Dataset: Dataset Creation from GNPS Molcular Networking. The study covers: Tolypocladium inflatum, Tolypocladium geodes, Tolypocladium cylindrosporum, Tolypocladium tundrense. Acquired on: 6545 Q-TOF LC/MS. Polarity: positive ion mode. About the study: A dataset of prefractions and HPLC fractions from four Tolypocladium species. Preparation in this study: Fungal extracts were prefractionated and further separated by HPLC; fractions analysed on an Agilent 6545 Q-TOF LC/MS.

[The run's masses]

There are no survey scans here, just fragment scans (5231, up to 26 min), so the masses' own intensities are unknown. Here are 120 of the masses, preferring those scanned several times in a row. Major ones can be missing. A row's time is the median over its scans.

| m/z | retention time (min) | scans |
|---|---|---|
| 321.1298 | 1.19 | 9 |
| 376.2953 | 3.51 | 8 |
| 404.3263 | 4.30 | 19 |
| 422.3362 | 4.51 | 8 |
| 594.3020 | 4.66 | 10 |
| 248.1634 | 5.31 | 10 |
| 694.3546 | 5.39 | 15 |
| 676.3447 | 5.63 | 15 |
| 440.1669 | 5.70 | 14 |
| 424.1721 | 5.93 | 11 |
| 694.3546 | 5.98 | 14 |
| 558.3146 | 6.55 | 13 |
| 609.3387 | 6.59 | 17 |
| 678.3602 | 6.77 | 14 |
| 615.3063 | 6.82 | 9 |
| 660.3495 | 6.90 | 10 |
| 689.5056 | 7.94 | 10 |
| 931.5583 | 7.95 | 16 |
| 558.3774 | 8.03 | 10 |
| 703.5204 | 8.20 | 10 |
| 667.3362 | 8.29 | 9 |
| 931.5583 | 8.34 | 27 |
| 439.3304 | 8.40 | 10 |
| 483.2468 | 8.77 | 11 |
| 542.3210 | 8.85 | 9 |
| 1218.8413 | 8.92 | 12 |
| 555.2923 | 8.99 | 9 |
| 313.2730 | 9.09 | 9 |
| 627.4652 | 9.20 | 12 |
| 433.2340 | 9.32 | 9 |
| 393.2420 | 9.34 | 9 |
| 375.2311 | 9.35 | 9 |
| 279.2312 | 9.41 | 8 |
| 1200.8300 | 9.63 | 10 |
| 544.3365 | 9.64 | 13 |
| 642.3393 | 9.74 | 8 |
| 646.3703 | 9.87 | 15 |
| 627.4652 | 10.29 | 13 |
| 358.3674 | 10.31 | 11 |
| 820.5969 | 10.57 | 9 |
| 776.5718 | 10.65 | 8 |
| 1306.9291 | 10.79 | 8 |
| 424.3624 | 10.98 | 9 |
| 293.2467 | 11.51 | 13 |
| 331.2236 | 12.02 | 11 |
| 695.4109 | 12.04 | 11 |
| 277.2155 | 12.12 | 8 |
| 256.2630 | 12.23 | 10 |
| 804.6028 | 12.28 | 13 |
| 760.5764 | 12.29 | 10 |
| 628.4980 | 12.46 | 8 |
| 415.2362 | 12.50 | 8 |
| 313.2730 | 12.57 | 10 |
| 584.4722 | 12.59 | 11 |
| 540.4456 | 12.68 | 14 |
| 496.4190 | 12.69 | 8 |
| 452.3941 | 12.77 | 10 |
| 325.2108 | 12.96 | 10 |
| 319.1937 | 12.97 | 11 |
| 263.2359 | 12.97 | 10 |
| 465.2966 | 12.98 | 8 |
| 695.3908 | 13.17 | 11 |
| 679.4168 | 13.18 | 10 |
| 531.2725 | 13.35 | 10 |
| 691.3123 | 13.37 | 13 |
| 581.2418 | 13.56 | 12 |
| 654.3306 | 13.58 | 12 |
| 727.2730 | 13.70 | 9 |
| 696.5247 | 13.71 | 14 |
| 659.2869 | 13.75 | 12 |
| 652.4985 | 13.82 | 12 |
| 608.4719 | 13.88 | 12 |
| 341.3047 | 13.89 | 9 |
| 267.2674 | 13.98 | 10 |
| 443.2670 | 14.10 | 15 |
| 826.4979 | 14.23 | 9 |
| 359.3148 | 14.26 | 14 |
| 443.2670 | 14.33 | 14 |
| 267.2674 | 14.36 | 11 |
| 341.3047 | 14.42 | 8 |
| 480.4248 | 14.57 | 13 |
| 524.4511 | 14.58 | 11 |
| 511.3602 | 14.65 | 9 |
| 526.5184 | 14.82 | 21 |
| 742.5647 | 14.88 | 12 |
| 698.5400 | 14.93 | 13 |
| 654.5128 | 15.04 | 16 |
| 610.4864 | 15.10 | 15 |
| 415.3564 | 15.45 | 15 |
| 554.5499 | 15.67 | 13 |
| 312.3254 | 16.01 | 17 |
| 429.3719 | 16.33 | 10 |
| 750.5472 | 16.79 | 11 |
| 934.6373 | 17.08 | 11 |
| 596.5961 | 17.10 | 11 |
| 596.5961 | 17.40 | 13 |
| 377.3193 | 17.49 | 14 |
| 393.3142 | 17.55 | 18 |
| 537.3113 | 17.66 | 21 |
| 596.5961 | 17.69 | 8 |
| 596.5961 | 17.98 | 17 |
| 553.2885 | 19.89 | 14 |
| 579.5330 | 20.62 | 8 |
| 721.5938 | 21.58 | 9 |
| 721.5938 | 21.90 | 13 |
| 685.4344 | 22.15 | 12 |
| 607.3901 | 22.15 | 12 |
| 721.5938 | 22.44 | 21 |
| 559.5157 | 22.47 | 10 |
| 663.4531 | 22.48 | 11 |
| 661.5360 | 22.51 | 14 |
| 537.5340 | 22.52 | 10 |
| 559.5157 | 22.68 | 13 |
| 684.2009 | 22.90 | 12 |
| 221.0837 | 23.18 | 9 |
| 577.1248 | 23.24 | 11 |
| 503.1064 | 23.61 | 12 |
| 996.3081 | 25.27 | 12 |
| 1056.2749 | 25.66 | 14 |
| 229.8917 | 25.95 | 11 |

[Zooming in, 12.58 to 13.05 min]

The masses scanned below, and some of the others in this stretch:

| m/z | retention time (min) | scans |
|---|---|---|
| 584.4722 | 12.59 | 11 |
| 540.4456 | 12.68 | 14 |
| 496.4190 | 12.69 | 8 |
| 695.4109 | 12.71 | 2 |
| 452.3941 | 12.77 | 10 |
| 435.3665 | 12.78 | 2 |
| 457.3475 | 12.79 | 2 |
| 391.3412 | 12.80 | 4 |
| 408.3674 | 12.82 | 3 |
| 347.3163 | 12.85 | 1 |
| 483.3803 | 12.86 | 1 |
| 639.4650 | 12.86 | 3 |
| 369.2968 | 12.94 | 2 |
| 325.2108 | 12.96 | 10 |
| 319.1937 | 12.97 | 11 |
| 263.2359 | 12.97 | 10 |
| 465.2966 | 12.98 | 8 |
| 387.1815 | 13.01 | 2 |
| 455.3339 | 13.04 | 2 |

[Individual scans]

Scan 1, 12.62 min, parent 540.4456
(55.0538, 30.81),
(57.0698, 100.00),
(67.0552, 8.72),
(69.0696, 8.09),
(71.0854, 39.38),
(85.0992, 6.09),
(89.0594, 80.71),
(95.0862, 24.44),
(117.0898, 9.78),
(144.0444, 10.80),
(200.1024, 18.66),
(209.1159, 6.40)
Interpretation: Tentatively CCCCCCCCCCCCCCOCCOCCOCCOCCOCCOCCOCCO or a related isomer (C28H58O8, [M+NH4]+). Likely class: Organooxygen compounds.
Ranked candidates for C28H58O8 [M+NH4]+:
- CCCCCCCCCCCCCCOCCOCCOCCOCCOCCOCCOCCO: 42%
- something else: 58%
Assigned peaks:
- 55.0538 C4H7+
- 57.0698 C4H9+
- 69.0696 C5H9+
- 71.0854 C5H11+
- 95.0862 C7H11+
- 209.1159 C12H17O3+

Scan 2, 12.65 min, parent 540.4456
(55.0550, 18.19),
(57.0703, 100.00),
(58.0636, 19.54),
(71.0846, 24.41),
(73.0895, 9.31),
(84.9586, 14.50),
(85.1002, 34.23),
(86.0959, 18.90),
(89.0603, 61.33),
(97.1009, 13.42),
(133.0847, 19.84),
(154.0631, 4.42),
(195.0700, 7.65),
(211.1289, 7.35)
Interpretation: [M+NH4]+ of C28H58O8; probably CCCCCCCCCCCCCCOCCOCCOCCOCCOCCOCCOCCO or a near isomer. Likely class: Organooxygen compounds.
Assigned peaks:
- 55.0550 C4H7+
- 57.0703 C4H9+
- 71.0846 C5H11+
- 85.1002 C6H13+
- 97.1009 C7H13+

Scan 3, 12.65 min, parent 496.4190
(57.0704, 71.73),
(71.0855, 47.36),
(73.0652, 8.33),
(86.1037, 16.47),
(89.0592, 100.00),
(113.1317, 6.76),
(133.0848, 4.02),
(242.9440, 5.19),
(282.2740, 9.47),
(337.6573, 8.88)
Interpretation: Tentatively 3,6,9,12,15,18-Hexaoxadotriacontan-1-ol, CCCCCCCCCCCCCCOCCOCCOCCOCCOCCOCCO or a related isomer (C26H54O7, [M+NH4]+). Likely class: Organooxygen compounds.
Assigned peaks:
- 57.0704 C4H9+
- 71.0855 C5H11+
- 73.0652 C4H9O+
- 113.1317 C8H17+

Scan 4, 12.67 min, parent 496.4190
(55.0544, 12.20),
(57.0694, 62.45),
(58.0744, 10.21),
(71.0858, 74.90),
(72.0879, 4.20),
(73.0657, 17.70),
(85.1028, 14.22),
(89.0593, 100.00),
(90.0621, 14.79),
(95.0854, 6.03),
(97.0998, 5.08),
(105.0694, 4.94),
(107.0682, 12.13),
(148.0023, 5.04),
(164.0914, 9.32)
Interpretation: Likely formula C26H54O7 ([M+NH4]+, ion C26H58NO7+). Likely class: Organooxygen compounds.
Ranked candidates for C26H54O7 [M+NH4]+:
- 3,6,9,12,15,18-Hexaoxadotriacontan-1-ol, CCCCCCCCCCCCCCOCCOCCOCCOCCOCCOCCO: 46%
- CCCCCCCCCCOCCOCCOCCOCCOCCOCCOCCCC: 3%
- CCCCCCCOCCOCCOCCOCCOCCOCCOCCCCCCC: 3%
- something else: 48%
Assigned peaks:
- 55.0544 C4H7+
- 57.0694 C4H9+
- 71.0858 C5H11+
- 73.0657 C4H9O+
- 95.0854 C7H11+
- 105.0694 C8H9+
- 164.0914 C6H14NO4+

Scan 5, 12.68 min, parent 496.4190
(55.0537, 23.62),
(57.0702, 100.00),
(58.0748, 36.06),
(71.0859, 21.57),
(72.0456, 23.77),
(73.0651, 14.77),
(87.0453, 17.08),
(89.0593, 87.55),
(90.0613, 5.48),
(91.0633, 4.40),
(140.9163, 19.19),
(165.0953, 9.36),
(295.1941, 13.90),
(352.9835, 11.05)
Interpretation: Best ion formula, uncertain: C26H58NO7+.
Ranked candidates for C26H54O7 [M+NH4]+:
- 3,6,9,12,15,18-Hexaoxadotriacontan-1-ol, CCCCCCCCCCCCCCOCCOCCOCCOCCOCCOCCO: 43%
- something else: 57%
Assigned peaks:
- 55.0537 C4H7+
- 57.0702 C4H9+
- 71.0859 C5H11+
- 73.0651 C4H9O+

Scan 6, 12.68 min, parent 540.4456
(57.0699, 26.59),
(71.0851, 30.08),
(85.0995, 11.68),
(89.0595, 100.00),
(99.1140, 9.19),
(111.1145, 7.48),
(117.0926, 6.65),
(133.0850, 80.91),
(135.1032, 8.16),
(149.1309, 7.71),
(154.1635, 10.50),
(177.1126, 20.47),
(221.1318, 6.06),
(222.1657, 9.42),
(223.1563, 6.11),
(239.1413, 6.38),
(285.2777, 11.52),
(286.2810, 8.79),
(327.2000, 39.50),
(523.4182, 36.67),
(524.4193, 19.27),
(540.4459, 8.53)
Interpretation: Tentatively CCCCCCCCCCCCCCOCCOCCOCCOCCOCCOCCOCCO or a related isomer (C28H58O8, [M+NH4]+). Likely class: Organooxygen compounds.
Assigned peaks:
- 57.0699 C4H9+
- 71.0851 C5H11+
- 285.2777 C18H37O2+
- 327.2000 C14H31O8+
- 523.4182 C28H59O8+
- 540.4459 C28H62NO8+ precursor

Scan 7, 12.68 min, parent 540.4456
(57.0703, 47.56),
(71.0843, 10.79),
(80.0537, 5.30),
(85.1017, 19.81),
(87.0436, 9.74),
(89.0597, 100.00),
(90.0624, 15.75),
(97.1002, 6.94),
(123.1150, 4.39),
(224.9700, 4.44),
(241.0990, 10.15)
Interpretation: [M+NH4]+ of C28H58O8; probably CCCCCCCCCCCCCCOCCOCCOCCOCCOCCOCCOCCO or a near isomer. Likely class: Organooxygen compounds.
Assigned peaks:
- 57.0703 C4H9+
- 85.1017 C6H13+
- 87.0436 C4H7O2+
- 97.1002 C7H13+

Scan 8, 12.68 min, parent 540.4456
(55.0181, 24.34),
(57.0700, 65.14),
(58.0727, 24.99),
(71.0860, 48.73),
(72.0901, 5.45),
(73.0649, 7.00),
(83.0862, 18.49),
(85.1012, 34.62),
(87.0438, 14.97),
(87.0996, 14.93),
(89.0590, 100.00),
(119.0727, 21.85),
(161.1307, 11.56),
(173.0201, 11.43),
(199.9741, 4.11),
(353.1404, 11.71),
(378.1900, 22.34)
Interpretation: Best ion formula, uncertain: C28H62NO8+.
Assigned peaks:
- 55.0181 C3H3O+
- 57.0700 C4H9+
- 71.0860 C5H11+
- 73.0649 C4H9O+
- 83.0862 C6H11+
- 85.1012 C6H13+
- 87.0438 C4H7O2+

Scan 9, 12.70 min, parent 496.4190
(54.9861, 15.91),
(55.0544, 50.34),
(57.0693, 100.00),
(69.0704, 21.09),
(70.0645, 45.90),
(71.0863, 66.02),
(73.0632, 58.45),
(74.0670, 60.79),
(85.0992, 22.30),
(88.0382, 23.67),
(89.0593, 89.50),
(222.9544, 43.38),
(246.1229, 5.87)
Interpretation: Best ion formula, uncertain: C26H58NO7+.
Assigned peaks:
- 55.0544 C4H7+
- 57.0693 C4H9+
- 69.0704 C5H9+
- 71.0863 C5H11+

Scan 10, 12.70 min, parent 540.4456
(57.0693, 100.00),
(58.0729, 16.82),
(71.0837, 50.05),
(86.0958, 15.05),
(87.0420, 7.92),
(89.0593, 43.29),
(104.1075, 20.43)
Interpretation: Best ion formula, uncertain: C28H62NO8+. Likely class: Organooxygen compounds.
Assigned peaks:
- 57.0693 C4H9+

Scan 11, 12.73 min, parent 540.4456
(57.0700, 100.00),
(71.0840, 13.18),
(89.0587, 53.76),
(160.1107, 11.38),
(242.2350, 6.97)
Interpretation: Tentatively CCCCCCCCCCCCCCOCCOCCOCCOCCOCCOCCOCCO or a related isomer (C28H58O8, [M+NH4]+). Likely class: Organooxygen compounds.
Ranked candidates for C28H58O8 [M+NH4]+:
- CCCCCCCCCCCCCCOCCOCCOCCOCCOCCOCCOCCO: 42%
- something else: 58%
Assigned peaks:
- 57.0700 C4H9+

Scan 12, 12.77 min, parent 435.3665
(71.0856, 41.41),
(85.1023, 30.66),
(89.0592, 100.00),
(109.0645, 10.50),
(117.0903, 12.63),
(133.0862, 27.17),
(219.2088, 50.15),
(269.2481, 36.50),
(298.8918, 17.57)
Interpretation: Likely formula C24H50O6 ([M+H]+, ion C24H51O6+). Likely class: Organooxygen compounds.
Ranked candidates for C24H50O6 [M+H]+:
- CCCCCCCCCCCCCCOCCOCCOCCOCCOCCO: 49%
- something else: 51%
Assigned peaks:
- 71.0856 C5H11+
- 109.0645 C7H9O+
- 117.0903 C6H13O2+

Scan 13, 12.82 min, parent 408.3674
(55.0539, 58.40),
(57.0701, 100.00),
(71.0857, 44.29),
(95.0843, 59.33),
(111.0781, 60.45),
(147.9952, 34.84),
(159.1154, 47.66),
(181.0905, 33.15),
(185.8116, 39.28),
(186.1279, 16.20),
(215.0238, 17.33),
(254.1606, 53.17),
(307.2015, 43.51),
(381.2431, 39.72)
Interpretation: Best ion formula, uncertain: C22H50NO5+. A better scan would help confirm this.

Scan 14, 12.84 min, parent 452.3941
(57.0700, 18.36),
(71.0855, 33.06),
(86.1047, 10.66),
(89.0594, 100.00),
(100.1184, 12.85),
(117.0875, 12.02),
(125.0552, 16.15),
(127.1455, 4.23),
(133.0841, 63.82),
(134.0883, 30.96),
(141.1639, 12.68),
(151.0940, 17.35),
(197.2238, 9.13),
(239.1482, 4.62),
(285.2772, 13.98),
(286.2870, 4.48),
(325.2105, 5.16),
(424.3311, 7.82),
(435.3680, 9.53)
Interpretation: Comes out with scan 12, and together they fit one molecule, C24H50O6, as [M+H]+ there and [M+NH4]+ here. So this ion is probably C24H54NO6+.

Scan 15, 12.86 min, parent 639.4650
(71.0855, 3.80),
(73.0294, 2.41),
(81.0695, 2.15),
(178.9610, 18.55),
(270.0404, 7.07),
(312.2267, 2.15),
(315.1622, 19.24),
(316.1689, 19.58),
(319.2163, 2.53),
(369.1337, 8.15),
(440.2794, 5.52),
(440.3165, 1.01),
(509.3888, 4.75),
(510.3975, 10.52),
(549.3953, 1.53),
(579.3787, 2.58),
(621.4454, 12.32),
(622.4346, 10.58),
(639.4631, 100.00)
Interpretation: Small ions: 81.0695 C6H9+, 71.0855 C5H11+.

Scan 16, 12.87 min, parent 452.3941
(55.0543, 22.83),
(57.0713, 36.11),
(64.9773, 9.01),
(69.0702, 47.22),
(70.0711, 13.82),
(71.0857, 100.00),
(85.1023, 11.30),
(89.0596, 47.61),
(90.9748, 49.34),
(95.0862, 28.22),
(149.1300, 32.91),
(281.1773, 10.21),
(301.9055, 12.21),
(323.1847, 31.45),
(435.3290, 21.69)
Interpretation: Appears at about the same time as scan 12, and the two masses fit one molecule, C24H50O6, as [M+H]+ there and [M+NH4]+ here. Tentatively CCCCCCCCCCCCCCOCCOCCOCCOCCOCCO or a related isomer (C24H50O6, [M+NH4]+). Likely class: Organooxygen compounds. A better scan would help confirm this.
Assigned peaks:
- 55.0543 C4H7+
- 69.0702 C5H9+
- 71.0857 C5H11+
- 95.0862 C7H11+

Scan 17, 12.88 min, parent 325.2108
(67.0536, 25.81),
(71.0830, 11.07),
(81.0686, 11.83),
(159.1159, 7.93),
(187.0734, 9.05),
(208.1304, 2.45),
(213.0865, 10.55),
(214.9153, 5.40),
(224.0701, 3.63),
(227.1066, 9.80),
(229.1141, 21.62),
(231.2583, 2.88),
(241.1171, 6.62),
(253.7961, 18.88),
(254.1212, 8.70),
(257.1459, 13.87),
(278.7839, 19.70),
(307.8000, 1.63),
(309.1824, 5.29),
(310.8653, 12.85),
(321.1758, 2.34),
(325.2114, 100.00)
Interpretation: Small ions: 159.1159 C12H15+, 67.0536 C5H7+.

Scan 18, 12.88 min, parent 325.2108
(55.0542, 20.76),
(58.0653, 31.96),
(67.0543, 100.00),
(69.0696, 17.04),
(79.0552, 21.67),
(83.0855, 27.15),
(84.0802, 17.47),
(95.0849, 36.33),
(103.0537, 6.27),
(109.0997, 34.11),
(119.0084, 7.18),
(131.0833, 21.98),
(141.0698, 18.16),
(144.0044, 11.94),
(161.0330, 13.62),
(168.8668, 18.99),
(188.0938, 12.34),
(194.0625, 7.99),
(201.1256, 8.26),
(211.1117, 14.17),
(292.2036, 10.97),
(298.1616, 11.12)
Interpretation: Small ions: 103.0537 C8H7+, 95.0849 C7H11+, 84.0802 C5H10N+, 83.0855 C6H11+, 69.0696 C5H9+, 67.0543 C5H7+, 58.0653 C3H8N+, 55.0542 C4H7+. Commonly read as 84.0802 (lysine or pipecolate immonium), though other structures fit.

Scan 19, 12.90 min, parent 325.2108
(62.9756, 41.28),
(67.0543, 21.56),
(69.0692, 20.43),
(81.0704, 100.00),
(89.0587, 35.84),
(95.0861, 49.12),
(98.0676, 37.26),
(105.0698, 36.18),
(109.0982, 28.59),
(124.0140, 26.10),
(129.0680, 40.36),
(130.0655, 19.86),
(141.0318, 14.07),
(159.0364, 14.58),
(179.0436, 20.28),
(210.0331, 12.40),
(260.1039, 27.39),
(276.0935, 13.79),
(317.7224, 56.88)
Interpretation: Small ions: 105.0698 C8H9+, 95.0861 C7H11+, 89.0587 C4H9O2+, 81.0704 C6H9+, 69.0692 C5H9+, 67.0543 C5H7+. Commonly read as 89.0587 (polyethylene glycol unit), though other structures fit.

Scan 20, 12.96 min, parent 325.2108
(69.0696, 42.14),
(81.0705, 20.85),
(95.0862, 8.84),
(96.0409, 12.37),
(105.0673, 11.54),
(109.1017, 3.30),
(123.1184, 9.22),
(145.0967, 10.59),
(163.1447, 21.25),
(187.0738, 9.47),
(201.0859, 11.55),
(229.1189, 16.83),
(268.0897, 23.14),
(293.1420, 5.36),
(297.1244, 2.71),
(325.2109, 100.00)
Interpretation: Small ions: 145.0967 C6H13N2O2+, 109.1017 C8H13+, 95.0862 C7H11+, 81.0705 C6H9+, 69.0696 C5H9+.

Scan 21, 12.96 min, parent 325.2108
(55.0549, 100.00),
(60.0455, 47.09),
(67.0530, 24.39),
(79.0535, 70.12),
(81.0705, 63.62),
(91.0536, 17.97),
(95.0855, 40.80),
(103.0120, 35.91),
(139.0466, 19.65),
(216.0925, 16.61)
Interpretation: Best ion formula, uncertain: C17H29N2O4+.
Ranked candidates for C17H25NO4 [M+NH4]+:
- 9-Methylstreptimidone, CC=CC(C)=CC(C)C(=O)CC(O)CC1CC(=O)NC(=O)C1: 13%
- something else: 87%
Assigned peaks:
- 55.0549 C4H7+
- 79.0535 C6H7+
- 81.0705 C6H9+
- 91.0536 C7H7+
- 95.0855 C7H11+

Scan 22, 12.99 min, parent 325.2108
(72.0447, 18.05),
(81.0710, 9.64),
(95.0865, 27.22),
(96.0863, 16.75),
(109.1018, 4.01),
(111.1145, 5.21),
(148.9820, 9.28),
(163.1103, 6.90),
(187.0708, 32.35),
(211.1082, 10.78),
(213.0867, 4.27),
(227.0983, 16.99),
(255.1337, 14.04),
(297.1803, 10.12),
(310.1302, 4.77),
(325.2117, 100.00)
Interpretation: Losses from the precursor: C2H4 to 297.1803. Small ions: 109.1018 C8H13+, 72.0447 C3H6NO+.

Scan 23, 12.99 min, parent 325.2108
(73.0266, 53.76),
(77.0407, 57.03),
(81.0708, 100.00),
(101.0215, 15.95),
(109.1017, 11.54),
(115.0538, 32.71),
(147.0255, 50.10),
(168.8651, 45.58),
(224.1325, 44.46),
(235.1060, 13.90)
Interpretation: Small ions: 115.0538 C9H7+, 109.1017 C8H13+.

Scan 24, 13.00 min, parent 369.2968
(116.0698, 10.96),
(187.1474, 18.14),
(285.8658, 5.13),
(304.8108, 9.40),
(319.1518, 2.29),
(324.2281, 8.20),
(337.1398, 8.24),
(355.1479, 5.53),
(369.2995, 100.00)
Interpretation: Best ion formula, uncertain: C20H42NaO4+. Another ion of the same compound would help confirm this.

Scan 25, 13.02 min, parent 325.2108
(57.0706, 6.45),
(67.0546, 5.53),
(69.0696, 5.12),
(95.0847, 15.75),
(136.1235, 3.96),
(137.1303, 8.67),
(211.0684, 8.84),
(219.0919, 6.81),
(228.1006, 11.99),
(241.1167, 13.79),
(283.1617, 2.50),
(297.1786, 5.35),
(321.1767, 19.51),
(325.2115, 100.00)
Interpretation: Losses from the precursor: C2H4 to 297.1786. Small ions: 95.0847 C7H11+, 69.0696 C5H9+, 67.0546 C5H7+, 57.0706 C4H9+.

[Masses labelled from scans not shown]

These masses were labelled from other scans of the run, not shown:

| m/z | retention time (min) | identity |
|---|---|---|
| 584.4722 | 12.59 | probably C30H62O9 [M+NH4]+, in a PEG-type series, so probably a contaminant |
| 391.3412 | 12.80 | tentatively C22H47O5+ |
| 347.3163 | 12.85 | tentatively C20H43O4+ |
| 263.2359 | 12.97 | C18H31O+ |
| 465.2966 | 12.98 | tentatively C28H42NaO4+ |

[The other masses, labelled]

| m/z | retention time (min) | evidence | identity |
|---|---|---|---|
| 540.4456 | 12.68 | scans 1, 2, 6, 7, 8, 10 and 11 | likely CCCCCCCCCCCCCCOCCOCCOCCOCCOCCOCCOCCO or an isomer, C28H58O8 [M+NH4]+, usually a lab contaminant |
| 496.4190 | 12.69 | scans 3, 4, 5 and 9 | tentatively 3,6,9,12,15,18-Hexaoxadotriacontan-1-ol or an isomer, C26H54O7 [M+NH4]+, usually a lab contaminant |
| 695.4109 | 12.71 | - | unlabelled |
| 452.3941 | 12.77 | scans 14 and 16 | tentatively CCCCCCCCCCCCCCOCCOCCOCCOCCOCCO or an isomer, C24H50O6 [M+NH4]+, usually a lab contaminant |
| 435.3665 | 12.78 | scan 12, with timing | probably [M+H]+ of the molecule that gives 452.3941 (tentatively CCCCCCCCCCCCCCOCCOCCOCCOCCOCCO or an isomer), usually a lab contaminant |
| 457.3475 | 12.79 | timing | probably [M+Na]+ of the molecule that gives 452.3941 (tentatively CCCCCCCCCCCCCCOCCOCCOCCOCCOCCO or an isomer), usually a lab contaminant |
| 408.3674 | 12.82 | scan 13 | tentatively C22H50NO5+, in a PEG-type series, so probably a contaminant |
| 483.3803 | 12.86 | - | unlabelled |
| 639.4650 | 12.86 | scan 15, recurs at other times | unlabelled (perhaps background, or a peak's tail) |
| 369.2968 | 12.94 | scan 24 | tentatively C20H42NaO4+ |
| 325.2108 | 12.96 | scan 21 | tentatively C17H29N2O4+ |
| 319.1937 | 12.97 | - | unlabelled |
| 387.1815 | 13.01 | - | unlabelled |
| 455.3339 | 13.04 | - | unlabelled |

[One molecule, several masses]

- At 12.77 min, 3 masses probably come from one molecule, tentatively CCCCCCCCCCCCCCOCCOCCOCCOCCOCCO or an isomer (C24H50O6), usually a lab contaminant: 452.3941 [M+NH4]+, 435.3665 [M+H]+ and 457.3475 [M+Na]+.